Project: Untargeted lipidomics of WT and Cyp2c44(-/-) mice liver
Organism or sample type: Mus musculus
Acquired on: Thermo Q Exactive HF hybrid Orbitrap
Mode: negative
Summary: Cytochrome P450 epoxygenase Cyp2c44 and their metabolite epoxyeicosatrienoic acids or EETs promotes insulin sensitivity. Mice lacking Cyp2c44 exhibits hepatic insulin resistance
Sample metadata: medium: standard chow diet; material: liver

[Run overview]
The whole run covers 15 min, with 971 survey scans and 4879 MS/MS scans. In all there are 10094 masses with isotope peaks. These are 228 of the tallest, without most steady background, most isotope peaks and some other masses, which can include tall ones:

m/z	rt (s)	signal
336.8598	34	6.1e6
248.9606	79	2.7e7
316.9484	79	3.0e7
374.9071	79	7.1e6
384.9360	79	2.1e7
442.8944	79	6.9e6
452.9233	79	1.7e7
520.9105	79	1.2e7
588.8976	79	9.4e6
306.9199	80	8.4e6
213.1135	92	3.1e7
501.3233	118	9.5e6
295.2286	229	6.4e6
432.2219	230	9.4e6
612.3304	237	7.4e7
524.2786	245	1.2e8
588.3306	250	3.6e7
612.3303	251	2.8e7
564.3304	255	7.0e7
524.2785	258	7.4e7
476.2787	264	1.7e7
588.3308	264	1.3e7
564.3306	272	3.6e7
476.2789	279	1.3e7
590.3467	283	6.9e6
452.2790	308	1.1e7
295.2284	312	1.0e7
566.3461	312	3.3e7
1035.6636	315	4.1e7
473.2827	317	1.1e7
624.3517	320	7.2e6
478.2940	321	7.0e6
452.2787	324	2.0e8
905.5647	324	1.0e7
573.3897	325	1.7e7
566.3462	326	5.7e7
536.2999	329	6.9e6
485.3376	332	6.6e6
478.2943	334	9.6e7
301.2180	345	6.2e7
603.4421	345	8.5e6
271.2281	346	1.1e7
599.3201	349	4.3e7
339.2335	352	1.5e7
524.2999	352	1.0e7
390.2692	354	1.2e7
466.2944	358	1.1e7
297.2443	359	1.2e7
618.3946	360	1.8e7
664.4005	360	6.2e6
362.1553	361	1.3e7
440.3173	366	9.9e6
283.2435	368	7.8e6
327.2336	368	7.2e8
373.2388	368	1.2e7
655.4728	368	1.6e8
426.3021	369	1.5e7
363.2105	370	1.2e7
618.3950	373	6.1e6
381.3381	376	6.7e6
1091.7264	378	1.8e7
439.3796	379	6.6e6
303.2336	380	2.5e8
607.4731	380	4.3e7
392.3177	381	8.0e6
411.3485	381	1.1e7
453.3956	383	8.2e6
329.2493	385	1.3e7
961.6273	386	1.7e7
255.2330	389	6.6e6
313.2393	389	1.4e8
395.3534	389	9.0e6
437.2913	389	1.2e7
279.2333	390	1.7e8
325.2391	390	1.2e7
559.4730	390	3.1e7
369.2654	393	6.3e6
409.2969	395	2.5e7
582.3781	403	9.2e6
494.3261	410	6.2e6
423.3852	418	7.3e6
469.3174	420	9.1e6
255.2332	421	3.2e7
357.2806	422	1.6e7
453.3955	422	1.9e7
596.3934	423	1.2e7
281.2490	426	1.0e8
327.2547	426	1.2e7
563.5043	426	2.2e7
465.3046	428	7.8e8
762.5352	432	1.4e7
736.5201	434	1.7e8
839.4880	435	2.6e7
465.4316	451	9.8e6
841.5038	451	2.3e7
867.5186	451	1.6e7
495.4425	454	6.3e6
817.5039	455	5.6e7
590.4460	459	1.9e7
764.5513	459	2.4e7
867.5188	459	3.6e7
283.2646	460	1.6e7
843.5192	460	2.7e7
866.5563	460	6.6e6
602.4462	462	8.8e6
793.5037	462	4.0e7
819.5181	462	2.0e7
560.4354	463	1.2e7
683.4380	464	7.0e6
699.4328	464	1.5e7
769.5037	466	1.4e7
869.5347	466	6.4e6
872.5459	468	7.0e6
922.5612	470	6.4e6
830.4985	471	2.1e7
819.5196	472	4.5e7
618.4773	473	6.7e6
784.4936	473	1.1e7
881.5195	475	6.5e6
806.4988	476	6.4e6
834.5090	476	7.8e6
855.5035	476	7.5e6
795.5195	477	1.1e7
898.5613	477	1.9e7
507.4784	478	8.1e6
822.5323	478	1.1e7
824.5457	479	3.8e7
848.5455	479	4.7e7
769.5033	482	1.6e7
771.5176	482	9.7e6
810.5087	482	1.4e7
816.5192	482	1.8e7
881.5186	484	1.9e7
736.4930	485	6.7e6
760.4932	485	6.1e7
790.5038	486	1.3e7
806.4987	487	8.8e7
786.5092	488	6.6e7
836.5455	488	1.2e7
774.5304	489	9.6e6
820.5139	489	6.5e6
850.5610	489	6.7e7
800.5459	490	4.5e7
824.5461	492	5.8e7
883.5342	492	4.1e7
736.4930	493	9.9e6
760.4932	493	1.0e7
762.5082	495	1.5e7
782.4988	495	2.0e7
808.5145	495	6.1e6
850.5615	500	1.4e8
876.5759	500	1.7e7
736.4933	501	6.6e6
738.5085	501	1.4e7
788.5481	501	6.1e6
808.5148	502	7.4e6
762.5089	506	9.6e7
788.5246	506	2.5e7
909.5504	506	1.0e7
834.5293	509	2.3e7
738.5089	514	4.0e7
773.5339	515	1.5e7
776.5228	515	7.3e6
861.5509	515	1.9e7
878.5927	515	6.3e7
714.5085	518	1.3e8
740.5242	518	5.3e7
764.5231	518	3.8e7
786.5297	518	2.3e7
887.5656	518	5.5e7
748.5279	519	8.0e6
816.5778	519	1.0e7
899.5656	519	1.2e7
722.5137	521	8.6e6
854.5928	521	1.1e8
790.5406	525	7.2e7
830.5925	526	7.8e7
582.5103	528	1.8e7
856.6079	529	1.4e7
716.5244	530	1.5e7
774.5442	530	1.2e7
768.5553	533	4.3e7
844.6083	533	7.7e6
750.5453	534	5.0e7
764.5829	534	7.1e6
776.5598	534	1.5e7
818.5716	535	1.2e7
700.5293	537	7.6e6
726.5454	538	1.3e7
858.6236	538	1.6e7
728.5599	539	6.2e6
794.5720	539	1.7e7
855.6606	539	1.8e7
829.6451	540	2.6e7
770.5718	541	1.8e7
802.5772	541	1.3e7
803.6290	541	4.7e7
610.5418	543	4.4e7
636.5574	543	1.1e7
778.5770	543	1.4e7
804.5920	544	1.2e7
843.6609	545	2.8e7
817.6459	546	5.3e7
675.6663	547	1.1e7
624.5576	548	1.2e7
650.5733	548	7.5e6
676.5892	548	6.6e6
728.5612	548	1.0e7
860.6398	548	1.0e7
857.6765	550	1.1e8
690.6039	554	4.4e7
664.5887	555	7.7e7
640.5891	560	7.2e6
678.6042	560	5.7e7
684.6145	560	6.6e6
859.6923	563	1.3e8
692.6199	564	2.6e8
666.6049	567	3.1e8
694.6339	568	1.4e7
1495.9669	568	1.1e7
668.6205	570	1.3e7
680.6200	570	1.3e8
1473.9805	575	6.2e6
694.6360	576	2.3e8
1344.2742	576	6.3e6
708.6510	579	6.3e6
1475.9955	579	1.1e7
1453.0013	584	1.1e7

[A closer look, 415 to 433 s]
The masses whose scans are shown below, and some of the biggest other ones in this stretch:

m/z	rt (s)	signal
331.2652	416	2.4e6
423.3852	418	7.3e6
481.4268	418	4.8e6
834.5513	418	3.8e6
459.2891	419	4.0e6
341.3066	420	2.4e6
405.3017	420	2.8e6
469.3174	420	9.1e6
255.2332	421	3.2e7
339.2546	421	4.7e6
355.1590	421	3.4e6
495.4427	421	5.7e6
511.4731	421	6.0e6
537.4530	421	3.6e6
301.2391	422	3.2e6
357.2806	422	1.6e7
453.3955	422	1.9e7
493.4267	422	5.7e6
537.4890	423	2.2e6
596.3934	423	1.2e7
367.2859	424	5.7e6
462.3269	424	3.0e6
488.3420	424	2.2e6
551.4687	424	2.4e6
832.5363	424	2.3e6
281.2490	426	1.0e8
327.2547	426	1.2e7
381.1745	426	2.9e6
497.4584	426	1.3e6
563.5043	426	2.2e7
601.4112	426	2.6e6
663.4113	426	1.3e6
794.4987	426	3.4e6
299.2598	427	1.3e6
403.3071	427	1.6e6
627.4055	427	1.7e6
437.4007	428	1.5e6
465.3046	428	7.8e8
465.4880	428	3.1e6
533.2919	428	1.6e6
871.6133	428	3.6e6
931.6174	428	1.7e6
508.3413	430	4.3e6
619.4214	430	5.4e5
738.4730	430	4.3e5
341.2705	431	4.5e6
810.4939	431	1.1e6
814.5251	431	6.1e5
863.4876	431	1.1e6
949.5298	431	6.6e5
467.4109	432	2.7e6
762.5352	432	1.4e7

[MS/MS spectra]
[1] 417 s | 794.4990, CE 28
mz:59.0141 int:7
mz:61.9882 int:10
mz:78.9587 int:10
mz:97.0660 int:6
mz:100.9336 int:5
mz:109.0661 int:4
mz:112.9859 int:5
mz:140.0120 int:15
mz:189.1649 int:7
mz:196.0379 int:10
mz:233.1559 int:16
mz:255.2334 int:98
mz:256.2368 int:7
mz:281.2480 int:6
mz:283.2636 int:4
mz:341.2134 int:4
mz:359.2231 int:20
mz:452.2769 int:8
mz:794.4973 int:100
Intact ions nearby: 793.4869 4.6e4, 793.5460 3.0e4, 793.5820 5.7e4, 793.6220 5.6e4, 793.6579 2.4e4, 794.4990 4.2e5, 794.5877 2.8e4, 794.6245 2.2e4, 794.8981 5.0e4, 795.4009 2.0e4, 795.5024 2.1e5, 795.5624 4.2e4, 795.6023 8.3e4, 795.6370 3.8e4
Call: The ion is C43H73NO10P-. Estimated probability 0.97. Likely class: Glycerophospholipids.
Annotated peaks:
- 794.4973 precursor
- 359.2231 C22H31O4-
- 341.2134 C22H29O3-
- 283.2636 C18H35O2-
- 281.2480 C18H33O2-
- 255.2334 C16H31O2-
- 233.1559 C15H21O2-
- 196.0379 C5H11NO5P-
- 189.1649 C14H21-
- 140.0120 C2H7NO4P-
- 109.0661 C7H9O-
- 97.0660 C6H9O-
- 78.9587 O3P-
- 59.0141 C2H3O2-

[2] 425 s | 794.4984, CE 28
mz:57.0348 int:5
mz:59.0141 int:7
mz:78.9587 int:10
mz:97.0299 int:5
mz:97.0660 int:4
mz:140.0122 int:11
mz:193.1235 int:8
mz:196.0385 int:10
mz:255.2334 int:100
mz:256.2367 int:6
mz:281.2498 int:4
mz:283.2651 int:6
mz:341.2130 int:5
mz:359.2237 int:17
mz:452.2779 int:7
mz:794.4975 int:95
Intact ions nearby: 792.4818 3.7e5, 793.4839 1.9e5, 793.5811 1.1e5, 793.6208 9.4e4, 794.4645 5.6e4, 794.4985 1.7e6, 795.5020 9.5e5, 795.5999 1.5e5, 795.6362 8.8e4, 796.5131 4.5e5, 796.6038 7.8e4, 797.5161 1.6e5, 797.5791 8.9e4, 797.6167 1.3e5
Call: Likely formula C43H74NO10P ([M-H]-, ion C43H73NO10P-). Estimated probability 0.96. Likely class: Glycerophospholipids.
Annotated peaks:
- 794.4975 precursor
- 452.2779 C21H43NO7P-
- 359.2237 C22H31O4-
- 341.2130 C22H29O3-
- 283.2651 C18H35O2-
- 281.2498 C18H33O2-
- 255.2334 C16H31O2-
- 196.0385 C5H11NO5P-
- 193.1235 C12H17O2-
- 140.0122 C2H7NO4P-
- 97.0660 C6H9O-
- 97.0299 C5H5O2-
- 78.9587 O3P-
- 59.0141 C2H3O2-
- 57.0348 C3H5O-

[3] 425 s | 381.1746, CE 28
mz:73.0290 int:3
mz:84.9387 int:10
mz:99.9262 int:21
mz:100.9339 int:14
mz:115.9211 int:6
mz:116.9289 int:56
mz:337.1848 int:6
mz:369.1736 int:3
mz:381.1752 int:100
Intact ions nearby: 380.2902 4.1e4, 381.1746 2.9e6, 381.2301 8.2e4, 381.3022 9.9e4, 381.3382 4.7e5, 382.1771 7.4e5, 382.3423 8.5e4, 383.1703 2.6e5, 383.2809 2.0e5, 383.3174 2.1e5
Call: Reads as chromium adduct ion (CrC18H33O5-). Estimated probability 0.50.

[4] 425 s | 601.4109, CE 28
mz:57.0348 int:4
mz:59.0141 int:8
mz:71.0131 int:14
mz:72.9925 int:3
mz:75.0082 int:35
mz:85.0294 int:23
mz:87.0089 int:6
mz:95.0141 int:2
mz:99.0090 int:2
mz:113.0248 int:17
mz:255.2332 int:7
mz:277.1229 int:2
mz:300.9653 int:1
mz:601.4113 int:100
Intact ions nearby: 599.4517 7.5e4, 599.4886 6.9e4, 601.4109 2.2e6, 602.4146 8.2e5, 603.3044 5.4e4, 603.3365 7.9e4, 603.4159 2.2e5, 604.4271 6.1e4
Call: Best ion formula, uncertain: C36H57O7-. Estimated probability 0.63.
Annotated peaks:
- 601.4113 precursor
- 277.1229 C19H17O2-
- 255.2332 C16H31O2-
- 113.0248 C5H5O3-
- 99.0090 C4H3O3-
- 95.0141 C5H3O2-
- 87.0089 C3H3O3-
- 85.0294 C4H5O2-
- 75.0082 C2H3O3-
- 72.9925 C2HO3-
- 71.0131 C3H3O2-
- 59.0141 C2H3O2-
- 57.0348 C3H5O-

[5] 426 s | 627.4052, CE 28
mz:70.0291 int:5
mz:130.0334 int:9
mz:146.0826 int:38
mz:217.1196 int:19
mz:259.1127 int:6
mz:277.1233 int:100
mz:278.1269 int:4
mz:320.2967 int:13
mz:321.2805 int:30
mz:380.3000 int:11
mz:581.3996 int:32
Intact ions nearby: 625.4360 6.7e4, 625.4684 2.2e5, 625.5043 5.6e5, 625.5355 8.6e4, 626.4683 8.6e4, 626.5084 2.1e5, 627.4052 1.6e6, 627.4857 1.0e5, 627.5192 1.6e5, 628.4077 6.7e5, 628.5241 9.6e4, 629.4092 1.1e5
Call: Mass differences fit CH2O2 to 581.3996. Candidate ion formulas, none certain: C33H59N2O7S-, score 0.82. Under C33H59N2O7S-: assigned ions: 581.3996 C32H57N2O5S-, 380.3000 C23H42NOS-, 321.2805 C21H37O2-, 320.2967 C21H38NO-, 217.1196 C9H17N2O4-, 146.0826 C6H12NO3-, 130.0334 C5H8NOS-, 70.0291 C3H4NO-.

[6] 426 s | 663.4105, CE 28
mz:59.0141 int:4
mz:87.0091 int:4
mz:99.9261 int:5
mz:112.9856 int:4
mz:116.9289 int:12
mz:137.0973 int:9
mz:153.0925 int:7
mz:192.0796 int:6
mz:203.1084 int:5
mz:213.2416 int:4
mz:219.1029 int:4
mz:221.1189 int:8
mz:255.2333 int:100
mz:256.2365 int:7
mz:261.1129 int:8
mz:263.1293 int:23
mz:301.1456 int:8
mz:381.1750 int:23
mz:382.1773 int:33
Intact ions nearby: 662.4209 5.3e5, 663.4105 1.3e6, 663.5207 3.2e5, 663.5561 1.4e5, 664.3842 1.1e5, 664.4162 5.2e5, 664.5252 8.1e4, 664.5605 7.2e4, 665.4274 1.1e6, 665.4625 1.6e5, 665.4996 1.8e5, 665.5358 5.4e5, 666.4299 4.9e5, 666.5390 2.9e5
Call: Low-mass fragments fit 137.0973 C9H13O-. Candidate ion formulas, none certain: C31H60N4O9P-, score 0.18.

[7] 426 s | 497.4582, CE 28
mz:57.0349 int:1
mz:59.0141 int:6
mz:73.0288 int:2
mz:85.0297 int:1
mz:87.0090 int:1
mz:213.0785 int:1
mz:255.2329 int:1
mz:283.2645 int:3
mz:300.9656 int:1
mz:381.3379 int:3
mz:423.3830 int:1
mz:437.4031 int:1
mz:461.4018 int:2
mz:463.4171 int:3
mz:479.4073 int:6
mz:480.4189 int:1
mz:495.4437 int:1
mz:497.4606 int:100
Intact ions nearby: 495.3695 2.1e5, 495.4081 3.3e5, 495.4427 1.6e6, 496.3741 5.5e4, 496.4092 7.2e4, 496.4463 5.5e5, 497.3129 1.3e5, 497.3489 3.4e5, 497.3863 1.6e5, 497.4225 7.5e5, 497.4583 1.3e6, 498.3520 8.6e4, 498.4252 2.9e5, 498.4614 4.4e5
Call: Likely formula C31H62O4 ([M-H]-, ion C31H61O4-). Estimated probability 0.81. The spectrum may be mixed.
Annotated peaks:
- 497.4606 precursor
- 463.4171 C30H55O3-
- 381.3379 C24H45O3-
- 283.2645 C18H35O2-
- 255.2329 C16H31O2-
- 87.0090 C3H3O3-
- 85.0297 C4H5O2-
- 73.0288 C3H5O2-
- 59.0141 C2H3O2-
- 57.0349 C3H5O-

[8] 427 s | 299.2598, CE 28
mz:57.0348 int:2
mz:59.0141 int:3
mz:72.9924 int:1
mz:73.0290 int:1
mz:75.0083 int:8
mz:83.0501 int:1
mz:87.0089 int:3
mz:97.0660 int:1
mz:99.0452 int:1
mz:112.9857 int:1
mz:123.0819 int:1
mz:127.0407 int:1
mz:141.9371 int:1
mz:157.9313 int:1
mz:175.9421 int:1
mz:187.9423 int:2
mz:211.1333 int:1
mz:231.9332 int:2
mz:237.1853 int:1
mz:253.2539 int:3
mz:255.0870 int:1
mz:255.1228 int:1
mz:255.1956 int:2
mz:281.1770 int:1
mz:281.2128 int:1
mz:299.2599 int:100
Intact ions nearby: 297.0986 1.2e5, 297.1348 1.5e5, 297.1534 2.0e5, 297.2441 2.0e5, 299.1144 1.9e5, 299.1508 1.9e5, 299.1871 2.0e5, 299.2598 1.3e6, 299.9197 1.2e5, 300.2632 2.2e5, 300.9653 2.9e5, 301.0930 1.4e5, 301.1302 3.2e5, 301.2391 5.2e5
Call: The ion is C18H35O3-. Estimated probability 0.99.
Annotated peaks:
- 299.2599 precursor
- 253.2539 C17H33O- (CH2O2 lost)
- 123.0819 C8H11O-
- 99.0452 C5H7O2-
- 97.0660 C6H9O-
- 87.0089 C3H3O3-
- 83.0501 C5H7O-
- 75.0083 C2H3O3-
- 73.0290 C3H5O2-
- 72.9924 C2HO3-
- 59.0141 C2H3O2-
- 57.0348 C3H5O-

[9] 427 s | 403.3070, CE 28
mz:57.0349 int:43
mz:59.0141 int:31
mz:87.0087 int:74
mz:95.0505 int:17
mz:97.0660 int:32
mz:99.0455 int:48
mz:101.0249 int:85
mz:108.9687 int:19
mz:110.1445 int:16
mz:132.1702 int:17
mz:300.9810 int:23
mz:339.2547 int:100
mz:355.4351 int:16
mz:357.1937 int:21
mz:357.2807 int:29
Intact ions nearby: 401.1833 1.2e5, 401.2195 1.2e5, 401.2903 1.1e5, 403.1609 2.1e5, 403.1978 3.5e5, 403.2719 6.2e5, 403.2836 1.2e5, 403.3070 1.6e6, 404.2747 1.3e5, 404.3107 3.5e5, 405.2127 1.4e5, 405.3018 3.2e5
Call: Best ion formula, uncertain: C22H43O6-. Estimated probability 0.65.
Annotated peaks:
- 339.2547 C20H35O4-
- 101.0249 C4H5O3-
- 99.0455 C5H7O2-
- 97.0660 C6H9O-
- 95.0505 C6H7O-
- 87.0087 C3H3O3-
- 59.0141 C2H3O2-
- 57.0349 C3H5O-

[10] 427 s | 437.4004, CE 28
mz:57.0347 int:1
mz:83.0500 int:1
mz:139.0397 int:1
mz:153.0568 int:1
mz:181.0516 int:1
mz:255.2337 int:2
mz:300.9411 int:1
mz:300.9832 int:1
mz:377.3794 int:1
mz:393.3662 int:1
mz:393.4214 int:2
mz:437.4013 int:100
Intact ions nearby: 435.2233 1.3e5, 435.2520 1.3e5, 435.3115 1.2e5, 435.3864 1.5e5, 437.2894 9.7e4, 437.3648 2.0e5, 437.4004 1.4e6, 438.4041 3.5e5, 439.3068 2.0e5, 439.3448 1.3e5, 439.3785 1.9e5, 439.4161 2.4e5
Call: The ion is C28H53O3-.

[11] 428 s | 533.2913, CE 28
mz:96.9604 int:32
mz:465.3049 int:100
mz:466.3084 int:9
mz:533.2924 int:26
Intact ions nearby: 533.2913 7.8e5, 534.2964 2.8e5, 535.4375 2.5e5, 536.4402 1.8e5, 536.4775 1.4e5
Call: Tentatively cholesterol sulfate, CC(C)CCCC(C)C1CCC2C3CC=C4CC(OS(=O)(=O)O)CCC4(C)C3CCC12C or a related isomer (C27H46O4S, [M-H+HCOONa]-). Estimated probability 0.55. Likely class: Steroids and steroid derivatives. This ion alone may not settle the call.
Annotated peaks:
- 533.2924 precursor
- 465.3049 C27H45O4S- (CHNaO2 lost)
- 96.9604 HO4S-

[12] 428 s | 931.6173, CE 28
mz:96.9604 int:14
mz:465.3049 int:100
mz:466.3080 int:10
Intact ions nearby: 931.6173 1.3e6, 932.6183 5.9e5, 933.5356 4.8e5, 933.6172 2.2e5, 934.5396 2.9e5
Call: Elutes with scan 11, and the two masses fit one molecule, C27H46O4S, as [M-H+HCOONa]- there and [2M-H]- here. The ion is then C54H91O8S2-.
Annotated peaks:
- 465.3049 C27H45O4S-
- 96.9604 HO4S-

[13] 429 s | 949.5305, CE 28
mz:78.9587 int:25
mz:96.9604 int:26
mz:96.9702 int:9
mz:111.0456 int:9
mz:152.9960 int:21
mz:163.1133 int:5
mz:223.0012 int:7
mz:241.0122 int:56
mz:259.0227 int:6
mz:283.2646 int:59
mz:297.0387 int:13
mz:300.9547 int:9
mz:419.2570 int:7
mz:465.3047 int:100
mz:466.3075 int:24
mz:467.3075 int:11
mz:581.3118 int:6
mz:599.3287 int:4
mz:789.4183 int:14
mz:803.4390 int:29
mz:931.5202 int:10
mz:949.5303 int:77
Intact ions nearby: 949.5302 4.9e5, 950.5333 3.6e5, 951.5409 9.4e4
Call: Best ion formula, uncertain: C47H82O17P-. Estimated probability 0.81.
Annotated peaks:
- 949.5303 precursor
- 931.5202 C47H80O16P- (H2O lost)
- 803.4390 C40H68O14P-
- 789.4183 C39H66O14P-
- 599.3287 C27H51O14-
- 581.3118 C27H50O11P-
- 419.2570 C21H40O6P-
- 297.0387 C9H14O9P-
- 283.2646 C18H35O2-
- 259.0227 C6H12O9P-
- 241.0122 C6H10O8P-
- 223.0012 C6H8O7P-
- 163.1133 C11H15O-
- 152.9960 C3H6O5P-
- 111.0456 C6H7O2-
- 96.9702 H2O4P-
- 78.9587 O3P-

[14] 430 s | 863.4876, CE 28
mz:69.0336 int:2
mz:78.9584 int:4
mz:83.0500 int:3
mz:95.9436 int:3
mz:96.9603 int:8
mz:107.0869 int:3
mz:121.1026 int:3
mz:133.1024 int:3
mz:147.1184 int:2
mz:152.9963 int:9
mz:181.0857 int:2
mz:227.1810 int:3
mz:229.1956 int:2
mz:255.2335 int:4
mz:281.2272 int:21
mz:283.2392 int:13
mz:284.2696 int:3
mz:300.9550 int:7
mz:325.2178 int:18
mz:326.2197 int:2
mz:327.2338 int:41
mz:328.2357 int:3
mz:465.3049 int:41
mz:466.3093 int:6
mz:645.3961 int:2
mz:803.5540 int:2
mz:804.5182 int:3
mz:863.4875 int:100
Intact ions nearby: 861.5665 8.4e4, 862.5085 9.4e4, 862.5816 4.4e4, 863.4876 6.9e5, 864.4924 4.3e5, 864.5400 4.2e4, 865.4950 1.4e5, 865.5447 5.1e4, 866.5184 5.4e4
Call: Low-mass fragments fit 133.1024 C10H13-, 121.1026 C9H13-, 107.0869 C8H11-, 83.0500 C5H7O-.

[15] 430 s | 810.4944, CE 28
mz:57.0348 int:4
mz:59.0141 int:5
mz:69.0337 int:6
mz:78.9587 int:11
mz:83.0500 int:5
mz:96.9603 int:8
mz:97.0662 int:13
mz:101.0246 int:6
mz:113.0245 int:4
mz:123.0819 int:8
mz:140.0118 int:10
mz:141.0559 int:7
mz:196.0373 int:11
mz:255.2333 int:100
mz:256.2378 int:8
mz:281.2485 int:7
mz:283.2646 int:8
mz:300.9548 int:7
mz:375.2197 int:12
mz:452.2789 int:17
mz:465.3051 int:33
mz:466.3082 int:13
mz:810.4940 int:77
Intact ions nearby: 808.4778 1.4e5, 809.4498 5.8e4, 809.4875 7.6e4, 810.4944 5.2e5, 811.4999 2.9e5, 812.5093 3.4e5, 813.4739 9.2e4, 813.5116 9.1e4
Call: Best ion formula, uncertain: C43H73NO11P-. Estimated probability 0.56.
Annotated peaks:
- 810.4940 precursor
- 452.2789 C21H43NO7P-
- 375.2197 C22H31O5-
- 283.2646 C18H35O2-
- 281.2485 C18H33O2-
- 255.2333 C16H31O2-
- 196.0373 C9H8O5-•
- 141.0559 C7H9O3-
- 140.0118 C2H7NO4P-
- 123.0819 C8H11O-
- 113.0245 C5H5O3-
- 101.0246 C4H5O3-
- 97.0662 C6H9O-
- 83.0500 C5H7O-
- 78.9587 O3P-
- 59.0141 C2H3O2-
- 57.0348 C3H5O-

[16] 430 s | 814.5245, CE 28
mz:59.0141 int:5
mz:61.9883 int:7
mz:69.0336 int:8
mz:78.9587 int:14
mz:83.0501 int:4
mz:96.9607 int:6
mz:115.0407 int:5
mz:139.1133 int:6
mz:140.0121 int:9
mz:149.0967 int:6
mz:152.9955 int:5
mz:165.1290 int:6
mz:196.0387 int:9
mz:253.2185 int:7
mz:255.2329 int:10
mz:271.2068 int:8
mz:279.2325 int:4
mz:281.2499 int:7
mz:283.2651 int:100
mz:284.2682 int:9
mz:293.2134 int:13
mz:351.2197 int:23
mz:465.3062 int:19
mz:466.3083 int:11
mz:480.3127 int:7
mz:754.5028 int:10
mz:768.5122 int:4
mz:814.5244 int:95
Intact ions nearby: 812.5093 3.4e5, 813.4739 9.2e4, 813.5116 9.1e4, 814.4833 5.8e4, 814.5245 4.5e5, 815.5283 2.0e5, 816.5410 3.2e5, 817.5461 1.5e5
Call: Likely formula C43H78NO11P ([M-H]-, ion C43H77NO11P-). Estimated probability 0.95.
Annotated peaks:
- 814.5244 precursor
- 754.5028 C41H73NO9P- (C2H4O2 lost)
- 466.3083 C26H45NO4P-
- 293.2134 C18H29O3-
- 283.2651 C18H35O2-
- 281.2499 C18H33O2-
- 279.2325 C18H31O2-
- 271.2068 C19H27O-
- 255.2329 C16H31O2-
- 253.2185 C16H29O2-
- 196.0387 C5H11NO5P-
- 165.1290 C11H17O-
- 152.9955 C3H6O5P-
- 149.0967 C10H13O-
- 140.0121 C2H7NO4P-
- 139.1133 C9H15O-
- 115.0407 C5H7O3-
- 83.0501 C5H7O-
- 78.9587 O3P-
- 59.0141 C2H3O2-

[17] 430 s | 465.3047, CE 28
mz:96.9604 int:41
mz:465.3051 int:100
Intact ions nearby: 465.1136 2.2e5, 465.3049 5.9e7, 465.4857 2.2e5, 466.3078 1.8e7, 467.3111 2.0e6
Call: Appears at about the same time as scan 11, and the two masses fit one molecule, C27H46O4S, as [M-H+HCOONa]- there and [M-H]- here. Tentatively cholesterol sulfate, CC(C)CCCC(C)C1CCC2C3CC=C4CC(OS(=O)(=O)O)CCC4(C)C3CCC12C or a related isomer (C27H46O4S, [M-H]-). Estimated probability 0.62. Likely class: Steroids and steroid derivatives.
Structure candidates for C27H46O4S [M-H]-, most likely first:
- cholesterol sulfate, CC(C)CCCC(C)C1CCC2C3CC=C4CC(OS(=O)(=O)O)CCC4(C)C3CCC12C, p=41%
- CC(CCC(C)(C)C)C1CCC2C3CC=C4CC(OS(=O)(=O)O)CCC4(C)C3CCC12C, p=10%
- CC(C)CCCC(C)C1CC2C3CC=C4CC(OS(=O)(=O)O)CCC4(C)C3CCC2(C)C1, p=8%
- CC(C)CCCC(C)C1CCC2C3CC=C4CCCC(OS(=O)(=O)O)C4(C)C3CCC12C, p=7%
- CCCCCCCCC1CCC2C3CC=C4CC(OS(=O)(=O)O)CCC4(C)C3CCC12C, p=4%
- none of these, p=30%
Annotated peaks:
- 465.3051 precursor
- 96.9604 HO4S-

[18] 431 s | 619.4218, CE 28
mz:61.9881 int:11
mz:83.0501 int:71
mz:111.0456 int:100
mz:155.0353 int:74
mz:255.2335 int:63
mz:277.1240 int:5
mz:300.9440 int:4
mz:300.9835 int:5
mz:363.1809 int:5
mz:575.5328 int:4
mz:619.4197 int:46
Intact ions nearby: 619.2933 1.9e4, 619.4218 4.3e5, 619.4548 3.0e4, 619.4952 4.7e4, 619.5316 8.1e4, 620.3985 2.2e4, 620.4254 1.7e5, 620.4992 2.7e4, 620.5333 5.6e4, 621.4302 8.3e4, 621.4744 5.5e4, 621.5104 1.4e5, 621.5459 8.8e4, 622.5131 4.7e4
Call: Candidate ion formulas, none certain: C36H59O8-, score 0.89; C30H60N4O7P-, score 0.08. Under C36H59O8-: assigned product ions: 363.1809 C20H27O6-, 277.1240 C19H17O2-, 255.2335 C16H31O2-, 155.0353 C7H7O4-, 111.0456 C6H7O2-, 83.0501 C5H7O-.

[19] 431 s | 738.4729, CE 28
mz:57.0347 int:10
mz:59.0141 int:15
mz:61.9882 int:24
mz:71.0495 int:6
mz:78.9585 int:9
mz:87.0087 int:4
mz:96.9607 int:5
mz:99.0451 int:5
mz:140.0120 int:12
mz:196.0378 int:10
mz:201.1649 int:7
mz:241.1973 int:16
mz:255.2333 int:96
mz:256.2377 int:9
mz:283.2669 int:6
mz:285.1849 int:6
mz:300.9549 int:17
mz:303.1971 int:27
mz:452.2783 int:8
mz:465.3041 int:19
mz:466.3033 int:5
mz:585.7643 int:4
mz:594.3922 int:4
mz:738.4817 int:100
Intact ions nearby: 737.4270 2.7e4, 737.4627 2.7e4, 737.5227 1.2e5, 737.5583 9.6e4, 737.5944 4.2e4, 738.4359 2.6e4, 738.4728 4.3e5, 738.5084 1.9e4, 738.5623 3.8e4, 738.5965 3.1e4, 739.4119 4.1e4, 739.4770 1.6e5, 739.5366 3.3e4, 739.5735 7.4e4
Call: Low-mass fragments fit 59.0141 C2H3O2-, 57.0347 C3H5O-. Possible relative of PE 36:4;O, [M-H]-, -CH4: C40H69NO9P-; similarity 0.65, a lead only.

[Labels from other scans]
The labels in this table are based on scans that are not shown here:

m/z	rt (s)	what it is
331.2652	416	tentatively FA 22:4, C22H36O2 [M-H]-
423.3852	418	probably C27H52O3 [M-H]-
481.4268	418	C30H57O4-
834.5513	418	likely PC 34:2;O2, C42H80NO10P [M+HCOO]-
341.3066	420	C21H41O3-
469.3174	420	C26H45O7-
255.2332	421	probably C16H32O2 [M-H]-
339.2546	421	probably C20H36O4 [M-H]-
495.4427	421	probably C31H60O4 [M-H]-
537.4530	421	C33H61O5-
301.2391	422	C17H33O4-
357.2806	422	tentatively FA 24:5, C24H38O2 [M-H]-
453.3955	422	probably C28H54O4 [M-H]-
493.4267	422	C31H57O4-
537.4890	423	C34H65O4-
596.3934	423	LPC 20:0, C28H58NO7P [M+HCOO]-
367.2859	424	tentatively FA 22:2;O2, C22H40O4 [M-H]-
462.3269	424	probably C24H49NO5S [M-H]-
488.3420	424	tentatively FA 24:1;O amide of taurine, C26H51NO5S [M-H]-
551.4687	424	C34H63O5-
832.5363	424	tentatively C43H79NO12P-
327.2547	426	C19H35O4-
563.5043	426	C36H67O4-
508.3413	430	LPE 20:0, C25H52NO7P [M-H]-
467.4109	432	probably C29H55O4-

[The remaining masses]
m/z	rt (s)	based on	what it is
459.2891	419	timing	probably [M+Cl]- of the molecule that gives 469.3174 (C25H44O5)
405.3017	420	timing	probably [M-H-H2O]- of the molecule that gives 469.3174 (C25H44O5)
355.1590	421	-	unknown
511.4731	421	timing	probably [2M-H]- of the molecule that gives 255.2332 (C16H32O2)
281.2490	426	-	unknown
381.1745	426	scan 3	probably a chromium adduct ion
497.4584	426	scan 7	probably C31H62O4 [M-H]- (the spectrum may be mixed)
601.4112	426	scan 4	tentatively C36H57O7-
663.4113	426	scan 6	unknown
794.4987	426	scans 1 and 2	probably C43H74NO10P [M-H]-
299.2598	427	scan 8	C18H35O3-
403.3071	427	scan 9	tentatively C22H43O6-
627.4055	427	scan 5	unknown
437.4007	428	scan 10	probably C28H53O3-
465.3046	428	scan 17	tentatively cholesterol sulfate or an isomer, C27H46O4S [M-H]-
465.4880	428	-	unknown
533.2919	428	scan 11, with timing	probably [M-H+HCOONa]- of the molecule that gives 465.3046 (tentatively cholesterol sulfate or an isomer)
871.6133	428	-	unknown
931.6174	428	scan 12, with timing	probably [2M-H]- of the molecule that gives 465.3046 (tentatively cholesterol sulfate or an isomer)
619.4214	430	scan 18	unknown
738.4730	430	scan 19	unknown
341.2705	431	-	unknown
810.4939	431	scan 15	tentatively C43H73NO11P-
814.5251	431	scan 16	probably C43H78NO11P [M-H]-
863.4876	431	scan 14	unknown
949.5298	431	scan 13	tentatively C47H82O17P-
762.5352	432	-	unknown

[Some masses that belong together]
- At 420 s, 3 masses probably come from one molecule, C25H44O5: 469.3174 [M+HCOO]-, 459.2891 [M+Cl]- and 405.3017 [M-H-H2O]-.
- At 421 s, 2 masses probably come from one molecule, C16H32O2: 255.2332 [M-H]- and 511.4731 [2M-H]-.
- At 428 s, 3 masses probably come from one molecule, tentatively cholesterol sulfate or an isomer (C27H46O4S): 465.3046 [M-H]-, 533.2919 [M-H+HCOONa]- and 931.6174 [2M-H]-.